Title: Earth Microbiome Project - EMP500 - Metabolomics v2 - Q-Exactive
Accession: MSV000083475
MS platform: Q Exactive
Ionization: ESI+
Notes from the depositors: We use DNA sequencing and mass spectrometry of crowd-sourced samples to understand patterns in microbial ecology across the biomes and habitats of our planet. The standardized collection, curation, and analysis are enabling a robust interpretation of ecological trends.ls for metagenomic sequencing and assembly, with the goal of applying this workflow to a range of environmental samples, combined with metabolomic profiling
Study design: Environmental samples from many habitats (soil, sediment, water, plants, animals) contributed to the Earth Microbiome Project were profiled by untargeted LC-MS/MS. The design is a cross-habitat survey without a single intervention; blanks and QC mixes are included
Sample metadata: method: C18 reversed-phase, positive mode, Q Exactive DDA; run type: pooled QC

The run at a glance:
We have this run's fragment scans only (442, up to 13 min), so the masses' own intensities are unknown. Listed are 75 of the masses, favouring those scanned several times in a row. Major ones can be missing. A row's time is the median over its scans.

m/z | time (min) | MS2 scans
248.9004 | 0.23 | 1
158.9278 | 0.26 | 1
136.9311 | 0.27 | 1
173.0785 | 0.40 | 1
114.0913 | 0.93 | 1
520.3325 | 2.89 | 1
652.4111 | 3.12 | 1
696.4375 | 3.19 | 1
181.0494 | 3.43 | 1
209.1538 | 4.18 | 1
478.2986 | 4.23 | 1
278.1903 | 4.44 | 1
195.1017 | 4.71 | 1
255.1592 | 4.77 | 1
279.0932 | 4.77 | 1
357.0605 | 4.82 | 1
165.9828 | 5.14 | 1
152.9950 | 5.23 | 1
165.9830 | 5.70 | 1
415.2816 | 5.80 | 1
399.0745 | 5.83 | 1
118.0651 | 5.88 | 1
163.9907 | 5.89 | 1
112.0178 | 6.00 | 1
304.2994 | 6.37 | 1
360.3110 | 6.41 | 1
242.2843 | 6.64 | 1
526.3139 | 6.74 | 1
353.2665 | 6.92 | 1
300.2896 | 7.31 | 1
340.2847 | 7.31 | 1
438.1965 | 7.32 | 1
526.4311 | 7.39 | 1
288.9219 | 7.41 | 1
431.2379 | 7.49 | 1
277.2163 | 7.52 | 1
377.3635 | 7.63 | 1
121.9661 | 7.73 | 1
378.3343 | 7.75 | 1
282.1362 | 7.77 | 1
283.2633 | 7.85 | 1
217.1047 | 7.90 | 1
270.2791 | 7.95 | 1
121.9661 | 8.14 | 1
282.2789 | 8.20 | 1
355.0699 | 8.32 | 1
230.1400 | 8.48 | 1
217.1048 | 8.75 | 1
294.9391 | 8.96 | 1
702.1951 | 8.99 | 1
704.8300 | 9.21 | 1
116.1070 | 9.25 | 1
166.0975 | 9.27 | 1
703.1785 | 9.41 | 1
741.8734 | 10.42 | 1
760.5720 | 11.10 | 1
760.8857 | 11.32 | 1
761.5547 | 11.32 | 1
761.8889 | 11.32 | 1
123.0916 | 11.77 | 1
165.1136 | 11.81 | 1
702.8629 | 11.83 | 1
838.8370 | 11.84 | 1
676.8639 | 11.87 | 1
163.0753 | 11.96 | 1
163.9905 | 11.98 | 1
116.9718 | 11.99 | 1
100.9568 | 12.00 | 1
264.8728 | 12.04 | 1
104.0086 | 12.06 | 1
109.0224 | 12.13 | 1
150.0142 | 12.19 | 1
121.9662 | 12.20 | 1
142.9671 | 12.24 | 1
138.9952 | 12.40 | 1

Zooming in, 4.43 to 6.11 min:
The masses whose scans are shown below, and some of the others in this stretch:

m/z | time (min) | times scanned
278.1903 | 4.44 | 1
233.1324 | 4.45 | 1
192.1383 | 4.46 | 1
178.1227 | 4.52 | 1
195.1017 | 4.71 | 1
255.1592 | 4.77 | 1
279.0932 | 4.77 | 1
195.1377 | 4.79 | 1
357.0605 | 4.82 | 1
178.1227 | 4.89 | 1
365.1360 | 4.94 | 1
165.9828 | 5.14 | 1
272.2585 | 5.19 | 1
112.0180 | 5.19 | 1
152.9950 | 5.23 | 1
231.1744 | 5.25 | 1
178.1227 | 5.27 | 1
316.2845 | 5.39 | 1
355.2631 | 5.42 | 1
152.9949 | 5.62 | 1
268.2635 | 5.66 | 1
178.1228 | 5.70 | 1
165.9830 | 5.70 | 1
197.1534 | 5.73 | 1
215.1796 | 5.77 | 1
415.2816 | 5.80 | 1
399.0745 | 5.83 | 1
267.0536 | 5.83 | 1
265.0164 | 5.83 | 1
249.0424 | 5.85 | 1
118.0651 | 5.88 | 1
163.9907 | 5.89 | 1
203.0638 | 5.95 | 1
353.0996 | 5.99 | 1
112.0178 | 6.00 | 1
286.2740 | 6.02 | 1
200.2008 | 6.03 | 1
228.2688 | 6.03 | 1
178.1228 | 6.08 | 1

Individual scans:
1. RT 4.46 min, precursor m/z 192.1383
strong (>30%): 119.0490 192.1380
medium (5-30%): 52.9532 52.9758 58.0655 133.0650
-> Ion formula C12H18NO+; adduct and structure open. Confidence 1.00.

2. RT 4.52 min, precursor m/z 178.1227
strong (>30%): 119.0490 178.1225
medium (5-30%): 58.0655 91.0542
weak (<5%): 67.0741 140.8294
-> Ion formula C11H16NO+; adduct and structure open. Confidence 1.00.
Structure candidates for C11H16NO [M]+, most likely first:
  (3-formylphenyl)methyl-trimethylazanium, C[N+](C)(C)Cc1cccc(C=O)c1, p=0.34
  (2-formylphenyl)methyl-trimethylazanium, C[N+](C)(C)Cc1ccccc1C=O, p=0.27
  trimethyl(phenacyl)azanium, C[N+](C)(C)CC(=O)c1ccccc1, p=0.16
  (4-formylphenyl)methyl-trimethylazanium, C[N+](C)(C)Cc1ccc(C=O)cc1, p=0.04
  something else, p=0.19

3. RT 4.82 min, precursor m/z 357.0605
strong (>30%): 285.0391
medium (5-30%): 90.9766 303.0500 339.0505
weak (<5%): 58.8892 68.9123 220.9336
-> Ion formula C18H13O8+; adduct and structure open. Confidence 1.00.

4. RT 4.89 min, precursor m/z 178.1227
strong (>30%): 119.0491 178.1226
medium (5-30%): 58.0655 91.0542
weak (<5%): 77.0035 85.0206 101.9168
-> Ion formula C11H16NO+; adduct and structure open. Confidence 1.00.
Structure candidates for C11H16NO [M]+, most likely first:
  (3-formylphenyl)methyl-trimethylazanium, C[N+](C)(C)Cc1cccc(C=O)c1, p=0.34
  (2-formylphenyl)methyl-trimethylazanium, C[N+](C)(C)Cc1ccccc1C=O, p=0.27
  trimethyl(phenacyl)azanium, C[N+](C)(C)CC(=O)c1ccccc1, p=0.16
  (4-formylphenyl)methyl-trimethylazanium, C[N+](C)(C)Cc1ccc(C=O)cc1, p=0.04
  something else, p=0.19

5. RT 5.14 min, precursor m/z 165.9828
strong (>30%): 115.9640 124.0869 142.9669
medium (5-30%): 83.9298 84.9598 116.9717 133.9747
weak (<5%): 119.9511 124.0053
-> Reads as inorganic or metal-containing ion. Confidence 0.80.

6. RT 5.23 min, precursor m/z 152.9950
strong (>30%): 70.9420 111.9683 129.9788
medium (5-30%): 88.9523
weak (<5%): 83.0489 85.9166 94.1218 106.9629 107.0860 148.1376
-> Reads as inorganic or metal-containing ion. Confidence 0.80.

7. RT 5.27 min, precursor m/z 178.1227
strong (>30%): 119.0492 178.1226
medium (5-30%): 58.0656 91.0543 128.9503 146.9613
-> Ion formula C11H16NO+; adduct and structure open. Confidence 1.00.
Structure candidates for C11H16NO [M]+, most likely first:
  (3-formylphenyl)methyl-trimethylazanium, C[N+](C)(C)Cc1cccc(C=O)c1, p=0.34
  (2-formylphenyl)methyl-trimethylazanium, C[N+](C)(C)Cc1ccccc1C=O, p=0.27
  trimethyl(phenacyl)azanium, C[N+](C)(C)CC(=O)c1ccccc1, p=0.16
  (4-formylphenyl)methyl-trimethylazanium, C[N+](C)(C)Cc1ccc(C=O)cc1, p=0.04
  something else, p=0.19

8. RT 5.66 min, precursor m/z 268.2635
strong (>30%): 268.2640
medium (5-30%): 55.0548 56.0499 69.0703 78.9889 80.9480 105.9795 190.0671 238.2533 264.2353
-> Ion formula C17H34NO+; adduct and structure open. Confidence 0.92.

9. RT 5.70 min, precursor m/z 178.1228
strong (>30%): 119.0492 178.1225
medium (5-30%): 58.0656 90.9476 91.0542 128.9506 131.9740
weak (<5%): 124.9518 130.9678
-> Ion formula C11H16NO+; adduct and structure open. Confidence 1.00.
Structure candidates for C11H16NO [M]+, most likely first:
  (3-formylphenyl)methyl-trimethylazanium, C[N+](C)(C)Cc1cccc(C=O)c1, p=0.34
  (2-formylphenyl)methyl-trimethylazanium, C[N+](C)(C)Cc1ccccc1C=O, p=0.27
  trimethyl(phenacyl)azanium, C[N+](C)(C)CC(=O)c1ccccc1, p=0.16
  (4-formylphenyl)methyl-trimethylazanium, C[N+](C)(C)Cc1ccc(C=O)cc1, p=0.04
  something else, p=0.19

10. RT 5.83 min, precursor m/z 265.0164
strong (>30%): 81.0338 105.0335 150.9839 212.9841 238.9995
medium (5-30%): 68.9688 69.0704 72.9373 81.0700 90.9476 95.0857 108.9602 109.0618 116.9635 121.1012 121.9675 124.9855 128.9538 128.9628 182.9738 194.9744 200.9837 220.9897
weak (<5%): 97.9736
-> Probably not a sample metabolite as such: iron adduct ion, FeC11H13O4+. Confidence 0.84.

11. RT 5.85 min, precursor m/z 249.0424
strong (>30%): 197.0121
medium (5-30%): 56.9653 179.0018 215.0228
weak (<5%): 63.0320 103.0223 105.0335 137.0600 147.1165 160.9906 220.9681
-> Reads as metal adduct ion. Confidence 0.65.

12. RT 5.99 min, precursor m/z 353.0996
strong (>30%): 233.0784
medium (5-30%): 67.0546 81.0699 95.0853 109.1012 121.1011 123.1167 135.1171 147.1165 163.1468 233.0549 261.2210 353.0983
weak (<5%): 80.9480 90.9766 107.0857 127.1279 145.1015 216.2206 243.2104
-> Ion formula probably C18H18NaO6+. Confidence 0.58.

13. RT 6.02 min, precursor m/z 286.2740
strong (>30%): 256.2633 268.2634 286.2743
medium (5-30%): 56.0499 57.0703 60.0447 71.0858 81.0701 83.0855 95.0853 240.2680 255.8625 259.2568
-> Ion formula C17H36NO2+; adduct and structure open. Confidence 1.00. Likely class: Organooxygen compounds.

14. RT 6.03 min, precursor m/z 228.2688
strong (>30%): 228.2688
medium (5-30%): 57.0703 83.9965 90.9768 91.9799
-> Ion formula probably C15H34N+.

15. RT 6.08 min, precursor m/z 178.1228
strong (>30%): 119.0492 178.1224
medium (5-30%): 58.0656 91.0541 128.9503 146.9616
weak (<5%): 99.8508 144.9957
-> Ion formula C11H16NO+; adduct and structure open. Confidence 1.00.
Structure candidates for C11H16NO [M]+, most likely first:
  (3-formylphenyl)methyl-trimethylazanium, C[N+](C)(C)Cc1cccc(C=O)c1, p=0.34
  (2-formylphenyl)methyl-trimethylazanium, C[N+](C)(C)Cc1ccccc1C=O, p=0.27
  trimethyl(phenacyl)azanium, C[N+](C)(C)CC(=O)c1ccccc1, p=0.16
  (4-formylphenyl)methyl-trimethylazanium, C[N+](C)(C)Cc1ccc(C=O)cc1, p=0.04
  something else, p=0.19

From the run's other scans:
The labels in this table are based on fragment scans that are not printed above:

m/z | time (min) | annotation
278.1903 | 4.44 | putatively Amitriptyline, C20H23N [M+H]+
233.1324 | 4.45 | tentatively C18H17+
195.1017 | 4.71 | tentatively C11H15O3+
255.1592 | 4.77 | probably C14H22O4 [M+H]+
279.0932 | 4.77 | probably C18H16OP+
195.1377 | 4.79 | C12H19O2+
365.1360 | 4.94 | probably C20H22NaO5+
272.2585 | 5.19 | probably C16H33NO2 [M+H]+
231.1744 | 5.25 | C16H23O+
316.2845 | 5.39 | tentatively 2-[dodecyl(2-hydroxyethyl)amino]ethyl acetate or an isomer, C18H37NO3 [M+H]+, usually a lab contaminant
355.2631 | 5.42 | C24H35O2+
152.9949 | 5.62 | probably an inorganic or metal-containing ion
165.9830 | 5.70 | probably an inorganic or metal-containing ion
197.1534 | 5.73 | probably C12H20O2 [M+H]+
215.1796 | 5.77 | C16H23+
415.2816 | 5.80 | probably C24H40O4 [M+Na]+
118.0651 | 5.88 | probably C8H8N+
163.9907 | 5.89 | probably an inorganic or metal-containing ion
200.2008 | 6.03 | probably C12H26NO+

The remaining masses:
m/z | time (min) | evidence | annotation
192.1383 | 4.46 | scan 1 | C12H18NO+
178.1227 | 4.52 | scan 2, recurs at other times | C11H16NO+ (perhaps background, or a peak's tail)
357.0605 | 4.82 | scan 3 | C18H13O8+
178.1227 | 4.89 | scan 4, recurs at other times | C11H16NO+ (perhaps background, or a peak's tail)
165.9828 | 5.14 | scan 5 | probably an inorganic or metal-containing ion
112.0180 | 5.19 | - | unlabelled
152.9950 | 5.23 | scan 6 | probably an inorganic or metal-containing ion
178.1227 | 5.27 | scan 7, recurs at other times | C11H16NO+ (perhaps background, or a peak's tail)
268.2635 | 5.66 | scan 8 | C17H34NO+
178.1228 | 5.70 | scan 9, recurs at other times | C11H16NO+ (perhaps background, or a peak's tail)
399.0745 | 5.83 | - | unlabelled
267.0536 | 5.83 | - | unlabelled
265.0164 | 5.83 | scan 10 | probably an iron adduct ion
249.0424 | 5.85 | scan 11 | probably a metal adduct ion
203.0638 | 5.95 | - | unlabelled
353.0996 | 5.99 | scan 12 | tentatively C18H18NaO6+
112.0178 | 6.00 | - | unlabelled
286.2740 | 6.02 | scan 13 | C17H36NO2+
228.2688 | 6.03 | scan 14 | tentatively C15H34N+
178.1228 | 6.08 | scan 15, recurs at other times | C11H16NO+ (perhaps background, or a peak's tail)